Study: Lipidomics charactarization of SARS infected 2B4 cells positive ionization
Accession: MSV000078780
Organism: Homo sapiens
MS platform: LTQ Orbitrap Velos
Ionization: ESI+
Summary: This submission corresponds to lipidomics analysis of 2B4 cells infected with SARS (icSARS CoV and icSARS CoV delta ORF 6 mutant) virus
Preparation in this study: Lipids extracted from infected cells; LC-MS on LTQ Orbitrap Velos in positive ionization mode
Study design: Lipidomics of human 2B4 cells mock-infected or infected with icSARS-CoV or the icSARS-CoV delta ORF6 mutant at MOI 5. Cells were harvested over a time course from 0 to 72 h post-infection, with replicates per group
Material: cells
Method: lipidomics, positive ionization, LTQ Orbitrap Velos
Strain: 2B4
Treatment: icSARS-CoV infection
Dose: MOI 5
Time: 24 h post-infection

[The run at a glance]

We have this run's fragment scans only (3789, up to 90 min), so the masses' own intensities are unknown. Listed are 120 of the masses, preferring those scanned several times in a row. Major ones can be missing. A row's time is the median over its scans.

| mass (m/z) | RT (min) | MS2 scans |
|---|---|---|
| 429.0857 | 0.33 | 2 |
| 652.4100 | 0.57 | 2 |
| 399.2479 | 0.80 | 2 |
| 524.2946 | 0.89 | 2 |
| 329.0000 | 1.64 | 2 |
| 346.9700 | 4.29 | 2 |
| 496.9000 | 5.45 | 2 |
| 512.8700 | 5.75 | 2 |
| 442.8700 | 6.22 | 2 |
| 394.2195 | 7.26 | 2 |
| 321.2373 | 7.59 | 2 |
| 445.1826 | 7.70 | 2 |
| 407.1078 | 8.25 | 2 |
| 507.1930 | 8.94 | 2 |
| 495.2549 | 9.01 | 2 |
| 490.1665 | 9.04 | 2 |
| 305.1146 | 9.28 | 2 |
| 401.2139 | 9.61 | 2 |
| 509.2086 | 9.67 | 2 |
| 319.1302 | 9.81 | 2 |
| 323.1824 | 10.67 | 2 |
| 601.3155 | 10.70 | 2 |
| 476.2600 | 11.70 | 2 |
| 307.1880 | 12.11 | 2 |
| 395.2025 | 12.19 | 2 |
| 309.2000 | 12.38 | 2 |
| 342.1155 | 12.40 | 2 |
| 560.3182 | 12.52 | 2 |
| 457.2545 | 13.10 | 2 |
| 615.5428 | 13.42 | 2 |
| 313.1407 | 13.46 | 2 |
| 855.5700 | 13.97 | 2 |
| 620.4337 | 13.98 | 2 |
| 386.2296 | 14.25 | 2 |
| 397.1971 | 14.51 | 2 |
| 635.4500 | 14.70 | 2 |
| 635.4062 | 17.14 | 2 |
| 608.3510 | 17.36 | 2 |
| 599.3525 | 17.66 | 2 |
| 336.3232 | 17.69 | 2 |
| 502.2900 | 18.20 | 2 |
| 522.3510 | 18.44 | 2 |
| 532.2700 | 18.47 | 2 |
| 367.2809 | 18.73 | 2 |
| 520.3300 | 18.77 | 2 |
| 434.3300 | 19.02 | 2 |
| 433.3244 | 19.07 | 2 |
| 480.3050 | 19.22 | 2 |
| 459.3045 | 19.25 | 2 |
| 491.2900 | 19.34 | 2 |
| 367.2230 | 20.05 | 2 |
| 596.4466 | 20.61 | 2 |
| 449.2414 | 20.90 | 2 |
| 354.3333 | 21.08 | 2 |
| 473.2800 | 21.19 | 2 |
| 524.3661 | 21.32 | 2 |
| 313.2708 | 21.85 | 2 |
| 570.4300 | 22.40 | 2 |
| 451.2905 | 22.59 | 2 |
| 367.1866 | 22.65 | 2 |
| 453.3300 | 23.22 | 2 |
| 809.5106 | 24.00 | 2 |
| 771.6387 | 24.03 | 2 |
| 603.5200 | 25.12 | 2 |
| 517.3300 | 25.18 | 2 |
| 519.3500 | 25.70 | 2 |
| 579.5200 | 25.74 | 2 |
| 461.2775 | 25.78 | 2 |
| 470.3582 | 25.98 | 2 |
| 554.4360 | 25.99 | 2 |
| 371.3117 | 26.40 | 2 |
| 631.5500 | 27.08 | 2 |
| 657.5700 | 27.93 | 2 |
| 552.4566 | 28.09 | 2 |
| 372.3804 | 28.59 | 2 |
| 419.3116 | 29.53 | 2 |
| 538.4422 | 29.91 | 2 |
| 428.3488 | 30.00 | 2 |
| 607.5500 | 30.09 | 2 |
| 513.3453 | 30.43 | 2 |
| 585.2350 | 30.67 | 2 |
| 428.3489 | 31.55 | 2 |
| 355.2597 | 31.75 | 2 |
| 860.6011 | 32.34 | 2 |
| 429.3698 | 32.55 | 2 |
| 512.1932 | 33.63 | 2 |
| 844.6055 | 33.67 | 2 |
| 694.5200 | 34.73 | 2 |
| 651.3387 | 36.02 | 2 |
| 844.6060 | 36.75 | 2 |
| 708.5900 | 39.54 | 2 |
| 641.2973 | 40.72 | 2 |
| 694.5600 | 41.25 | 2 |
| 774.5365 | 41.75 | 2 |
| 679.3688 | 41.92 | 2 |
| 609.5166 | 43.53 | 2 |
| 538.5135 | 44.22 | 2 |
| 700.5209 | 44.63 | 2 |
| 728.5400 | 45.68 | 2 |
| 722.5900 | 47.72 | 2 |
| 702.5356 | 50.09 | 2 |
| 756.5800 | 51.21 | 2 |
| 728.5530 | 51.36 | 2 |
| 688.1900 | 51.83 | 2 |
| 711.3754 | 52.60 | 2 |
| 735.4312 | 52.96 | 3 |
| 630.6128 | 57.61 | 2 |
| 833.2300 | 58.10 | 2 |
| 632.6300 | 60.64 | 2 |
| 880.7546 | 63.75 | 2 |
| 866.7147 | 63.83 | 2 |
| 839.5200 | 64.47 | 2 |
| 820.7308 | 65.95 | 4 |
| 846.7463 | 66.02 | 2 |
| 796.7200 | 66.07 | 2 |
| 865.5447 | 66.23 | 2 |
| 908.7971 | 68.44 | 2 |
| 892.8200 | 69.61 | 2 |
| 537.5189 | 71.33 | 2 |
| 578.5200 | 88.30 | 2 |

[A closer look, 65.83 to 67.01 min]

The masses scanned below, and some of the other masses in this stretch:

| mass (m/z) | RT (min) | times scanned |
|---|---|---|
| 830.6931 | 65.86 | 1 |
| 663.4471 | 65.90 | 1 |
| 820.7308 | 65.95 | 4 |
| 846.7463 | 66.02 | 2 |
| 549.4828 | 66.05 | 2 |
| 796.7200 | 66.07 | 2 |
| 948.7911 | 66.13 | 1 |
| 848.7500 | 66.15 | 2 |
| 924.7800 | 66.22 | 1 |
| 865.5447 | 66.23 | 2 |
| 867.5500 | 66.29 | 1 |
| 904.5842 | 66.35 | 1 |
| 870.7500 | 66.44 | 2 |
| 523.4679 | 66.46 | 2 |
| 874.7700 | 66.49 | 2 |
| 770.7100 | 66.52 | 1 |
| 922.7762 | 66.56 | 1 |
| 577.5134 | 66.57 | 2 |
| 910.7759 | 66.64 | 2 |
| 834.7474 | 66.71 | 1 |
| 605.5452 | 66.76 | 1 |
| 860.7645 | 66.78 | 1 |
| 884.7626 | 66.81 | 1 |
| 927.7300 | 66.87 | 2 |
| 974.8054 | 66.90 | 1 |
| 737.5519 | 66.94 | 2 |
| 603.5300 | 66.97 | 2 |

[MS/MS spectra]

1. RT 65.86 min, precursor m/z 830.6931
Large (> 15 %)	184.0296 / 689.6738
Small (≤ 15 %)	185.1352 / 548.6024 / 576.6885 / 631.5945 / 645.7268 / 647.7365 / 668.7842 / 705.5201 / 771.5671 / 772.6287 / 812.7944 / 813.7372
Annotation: Best ion formula, uncertain: C48H97NO7P+.
Annotated peaks:
  m/z 689.6738 C46H89O3+

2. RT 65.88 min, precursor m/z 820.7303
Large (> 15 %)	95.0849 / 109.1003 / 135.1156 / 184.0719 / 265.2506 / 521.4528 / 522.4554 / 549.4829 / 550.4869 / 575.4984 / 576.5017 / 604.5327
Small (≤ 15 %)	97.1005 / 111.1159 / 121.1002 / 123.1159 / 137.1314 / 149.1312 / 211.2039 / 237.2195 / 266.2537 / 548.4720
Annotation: [M+NH4]+ of TG 48:2, C51H94O6 (rule-based lipid annotation).
Annotated peaks:
  m/z 575.4984 C37H67O4+
  m/z 549.4829 C35H65O4+
  m/z 521.4528 C33H61O4+
  m/z 265.2506 C18H33O+
  m/z 237.2195 C16H29O+
  m/z 211.2039 C14H27O+
  m/z 149.1312 C11H17+
  m/z 137.1314 C10H17+
  m/z 135.1156 C10H15+
  m/z 123.1159 C9H15+
  m/z 121.1002 C9H13+
  m/z 111.1159 C8H15+
  m/z 109.1003 C8H13+
  m/z 97.1005 C7H13+
  m/z 95.0849 C7H11+

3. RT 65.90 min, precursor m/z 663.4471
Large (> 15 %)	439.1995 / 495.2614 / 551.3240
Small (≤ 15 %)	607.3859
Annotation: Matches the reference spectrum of Tris(2,4-di-tert-butylphenyl)phosphate. Formula C42H63O4P, ion [M+H]+, structure CC(C)(C)c1ccc(OP(=O)(Oc2ccc(C(C)(C)C)cc2C(C)(C)C)Oc2ccc(C(C)(C)C)cc2C(C)(C)C)c(C(C)(C)C)c1.
Annotated peaks:
  m/z 607.3859 C38H56O4P+ (loss of C4H8)
  m/z 551.3240 C34H48O4P+
  m/z 495.2614 C30H40O4P+
  m/z 439.1995 C26H32O4P+

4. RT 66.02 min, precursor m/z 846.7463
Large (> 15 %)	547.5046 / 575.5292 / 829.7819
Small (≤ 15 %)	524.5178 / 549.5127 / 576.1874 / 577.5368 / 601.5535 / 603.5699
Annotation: The ion is C53H100NO6+. A better scan would help confirm this.

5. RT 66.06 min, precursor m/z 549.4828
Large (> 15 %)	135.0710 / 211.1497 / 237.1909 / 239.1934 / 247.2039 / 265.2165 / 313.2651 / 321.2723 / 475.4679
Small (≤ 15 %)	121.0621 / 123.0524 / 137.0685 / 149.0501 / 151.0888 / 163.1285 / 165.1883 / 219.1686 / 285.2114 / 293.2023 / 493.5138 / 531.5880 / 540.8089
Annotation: The ion is C35H65O4+. A better scan would help confirm this.

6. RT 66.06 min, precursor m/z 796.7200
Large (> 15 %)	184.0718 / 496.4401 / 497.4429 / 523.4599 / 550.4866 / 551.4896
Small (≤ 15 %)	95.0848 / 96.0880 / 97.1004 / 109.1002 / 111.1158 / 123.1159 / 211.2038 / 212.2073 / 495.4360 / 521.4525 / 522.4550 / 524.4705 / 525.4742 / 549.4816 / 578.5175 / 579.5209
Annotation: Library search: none. No confident formula. Low-mass fragments fit 123.1159 C9H15+, 109.1002 C8H13+, 97.1004 C7H13+, 95.0848 C7H11+.

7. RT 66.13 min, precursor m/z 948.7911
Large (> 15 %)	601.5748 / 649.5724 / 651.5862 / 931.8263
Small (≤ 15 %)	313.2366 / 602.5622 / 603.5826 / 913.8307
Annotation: The ion is C61H106NO6+. A better scan would help confirm this. Some main peaks are unassigned, so the spectrum may be mixed.

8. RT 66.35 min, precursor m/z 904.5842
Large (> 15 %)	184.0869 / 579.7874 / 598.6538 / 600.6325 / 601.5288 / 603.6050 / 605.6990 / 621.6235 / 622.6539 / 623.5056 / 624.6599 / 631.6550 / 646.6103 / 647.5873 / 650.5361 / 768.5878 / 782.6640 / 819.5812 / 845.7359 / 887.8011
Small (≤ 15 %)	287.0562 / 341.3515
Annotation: Best ion formula, uncertain: C47H87NO13P+.

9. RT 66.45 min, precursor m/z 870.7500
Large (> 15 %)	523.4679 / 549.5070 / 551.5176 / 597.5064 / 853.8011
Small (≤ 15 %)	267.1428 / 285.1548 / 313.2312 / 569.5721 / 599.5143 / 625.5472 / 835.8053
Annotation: The ion is C55H100NO6+. A better scan would help confirm this.

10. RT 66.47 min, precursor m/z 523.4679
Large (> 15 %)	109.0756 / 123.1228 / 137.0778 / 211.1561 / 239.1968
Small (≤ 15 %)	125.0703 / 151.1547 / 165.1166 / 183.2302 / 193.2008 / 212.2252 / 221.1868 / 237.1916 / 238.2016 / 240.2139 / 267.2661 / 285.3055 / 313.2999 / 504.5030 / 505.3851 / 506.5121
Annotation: The ion is C33H63O4+. A better scan would help confirm this.

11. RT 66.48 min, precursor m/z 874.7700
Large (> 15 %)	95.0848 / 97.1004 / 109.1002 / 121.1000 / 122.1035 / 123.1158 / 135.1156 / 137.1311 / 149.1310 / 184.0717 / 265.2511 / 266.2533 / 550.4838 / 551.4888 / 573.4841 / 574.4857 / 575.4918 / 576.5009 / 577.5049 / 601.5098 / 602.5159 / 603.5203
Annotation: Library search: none. No confident formula. Low-mass fragments fit 149.1310 C11H17+, 137.1311 C10H17+, 135.1156 C10H15+, 123.1158 C9H15+, 121.1000 C9H13+, 109.1002 C8H13+, 97.1004 C7H13+, 95.0848 C7H11+.

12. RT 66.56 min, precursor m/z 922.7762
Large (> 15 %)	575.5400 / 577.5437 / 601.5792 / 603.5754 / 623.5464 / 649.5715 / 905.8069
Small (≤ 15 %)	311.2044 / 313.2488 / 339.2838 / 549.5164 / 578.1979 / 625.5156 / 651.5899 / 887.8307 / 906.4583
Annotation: Best ion formula, uncertain: C59H104NO6+.

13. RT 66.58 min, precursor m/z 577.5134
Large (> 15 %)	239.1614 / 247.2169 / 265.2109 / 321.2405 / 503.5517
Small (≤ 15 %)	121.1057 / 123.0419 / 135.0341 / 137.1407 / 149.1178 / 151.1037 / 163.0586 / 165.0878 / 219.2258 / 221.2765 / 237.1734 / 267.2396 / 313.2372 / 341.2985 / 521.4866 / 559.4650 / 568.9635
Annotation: The ion is C37H69O4+. A better scan would help confirm this.

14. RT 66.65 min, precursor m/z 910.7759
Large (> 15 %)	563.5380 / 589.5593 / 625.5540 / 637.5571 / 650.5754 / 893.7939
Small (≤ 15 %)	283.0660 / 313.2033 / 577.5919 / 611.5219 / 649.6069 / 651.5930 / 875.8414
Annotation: Best ion formula, uncertain: C58H104NO6+.

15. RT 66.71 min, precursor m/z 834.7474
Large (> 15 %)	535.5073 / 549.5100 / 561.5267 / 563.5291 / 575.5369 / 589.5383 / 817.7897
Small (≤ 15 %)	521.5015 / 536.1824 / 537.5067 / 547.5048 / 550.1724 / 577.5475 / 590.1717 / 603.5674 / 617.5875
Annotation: The ion is C52H100NO6+. A better scan would help confirm this.

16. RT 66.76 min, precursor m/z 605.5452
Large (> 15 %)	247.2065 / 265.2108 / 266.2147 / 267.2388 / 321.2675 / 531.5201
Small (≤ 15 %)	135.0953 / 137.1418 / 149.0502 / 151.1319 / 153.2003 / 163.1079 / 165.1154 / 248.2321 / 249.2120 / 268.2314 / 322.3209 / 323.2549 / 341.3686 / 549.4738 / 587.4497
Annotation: The ion is C39H73O4+. A better scan would help confirm this.

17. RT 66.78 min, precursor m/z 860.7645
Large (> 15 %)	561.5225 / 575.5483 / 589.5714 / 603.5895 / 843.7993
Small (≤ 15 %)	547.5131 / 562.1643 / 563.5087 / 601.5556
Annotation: The ion is C54H102NO6+. A better scan would help confirm this.

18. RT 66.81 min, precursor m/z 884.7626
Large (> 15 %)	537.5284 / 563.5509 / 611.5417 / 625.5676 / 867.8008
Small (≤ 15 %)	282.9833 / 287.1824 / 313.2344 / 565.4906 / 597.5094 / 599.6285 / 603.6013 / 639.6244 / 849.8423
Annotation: Best ion formula, uncertain: C56H102NO6+.

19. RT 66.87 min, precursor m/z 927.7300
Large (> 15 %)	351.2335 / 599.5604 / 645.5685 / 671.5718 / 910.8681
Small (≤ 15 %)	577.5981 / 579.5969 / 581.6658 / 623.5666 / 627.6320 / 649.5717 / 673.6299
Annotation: The ion is C59H100NaO6+. A better scan would help confirm this.

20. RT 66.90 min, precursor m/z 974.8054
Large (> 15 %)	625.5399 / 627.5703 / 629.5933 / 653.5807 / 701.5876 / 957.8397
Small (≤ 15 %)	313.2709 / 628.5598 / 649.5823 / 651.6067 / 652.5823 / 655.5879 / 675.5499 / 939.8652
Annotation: Best ion formula, uncertain: C63H108NO6+. A better scan would help confirm this.

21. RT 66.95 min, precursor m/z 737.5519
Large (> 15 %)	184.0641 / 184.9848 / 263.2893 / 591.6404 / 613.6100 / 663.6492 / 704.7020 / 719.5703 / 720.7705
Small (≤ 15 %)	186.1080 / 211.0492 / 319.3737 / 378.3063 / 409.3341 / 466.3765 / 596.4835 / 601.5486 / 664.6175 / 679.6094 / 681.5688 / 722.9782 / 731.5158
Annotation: Best ion formula, uncertain: C42H78N2O6P+. A better scan would help confirm this. Some main peaks are unassigned, so the spectrum may be mixed.

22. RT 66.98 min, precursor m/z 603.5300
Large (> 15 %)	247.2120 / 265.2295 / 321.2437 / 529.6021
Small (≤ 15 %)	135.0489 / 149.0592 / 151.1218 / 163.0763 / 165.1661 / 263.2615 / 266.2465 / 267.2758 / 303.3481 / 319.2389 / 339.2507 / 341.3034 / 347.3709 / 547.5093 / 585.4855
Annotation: Best ion formula, uncertain: C39H71O4+.

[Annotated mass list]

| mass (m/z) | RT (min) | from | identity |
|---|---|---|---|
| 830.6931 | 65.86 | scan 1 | tentatively C48H97NO7P+ |
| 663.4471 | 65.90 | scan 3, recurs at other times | putatively Tris(2,4-di-tert-butylphenyl)phosphate, C42H63O4P [M+H]+, usually a lab contaminant (perhaps background, or a peak's tail) |
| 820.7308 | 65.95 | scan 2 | TG 48:2, C51H94O6 [M+NH4]+ |
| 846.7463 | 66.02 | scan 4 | probably C53H100NO6+ |
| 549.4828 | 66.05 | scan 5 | probably C35H65O4+ |
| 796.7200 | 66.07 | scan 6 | unassigned |
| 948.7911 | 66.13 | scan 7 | probably C61H106NO6+ (the spectrum may be mixed) |
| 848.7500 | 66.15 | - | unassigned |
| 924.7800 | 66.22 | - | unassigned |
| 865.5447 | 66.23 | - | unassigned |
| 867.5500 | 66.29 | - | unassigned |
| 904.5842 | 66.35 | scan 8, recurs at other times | tentatively C47H87NO13P+ (perhaps background, or a peak's tail) |
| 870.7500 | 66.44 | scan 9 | probably C55H100NO6+ |
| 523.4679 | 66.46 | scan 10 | probably C33H63O4+ |
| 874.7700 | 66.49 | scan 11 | unassigned |
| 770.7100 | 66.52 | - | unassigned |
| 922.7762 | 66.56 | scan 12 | tentatively C59H104NO6+ |
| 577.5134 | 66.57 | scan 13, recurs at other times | probably C37H69O4+ (perhaps background, or a peak's tail) |
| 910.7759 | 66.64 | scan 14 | tentatively C58H104NO6+ |
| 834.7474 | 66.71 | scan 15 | probably C52H100NO6+ |
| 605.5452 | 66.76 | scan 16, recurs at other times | probably C39H73O4+ (perhaps background, or a peak's tail) |
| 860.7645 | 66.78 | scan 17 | probably C54H102NO6+ |
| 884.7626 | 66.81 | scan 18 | tentatively C56H102NO6+ |
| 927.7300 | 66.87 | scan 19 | probably C59H100NaO6+ |
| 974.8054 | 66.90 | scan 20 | tentatively C63H108NO6+ |
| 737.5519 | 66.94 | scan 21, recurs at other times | tentatively C42H78N2O6P+ (the spectrum may be mixed) (perhaps background, or a peak's tail) |
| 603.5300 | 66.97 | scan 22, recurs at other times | tentatively C39H71O4+ (perhaps background, or a peak's tail) |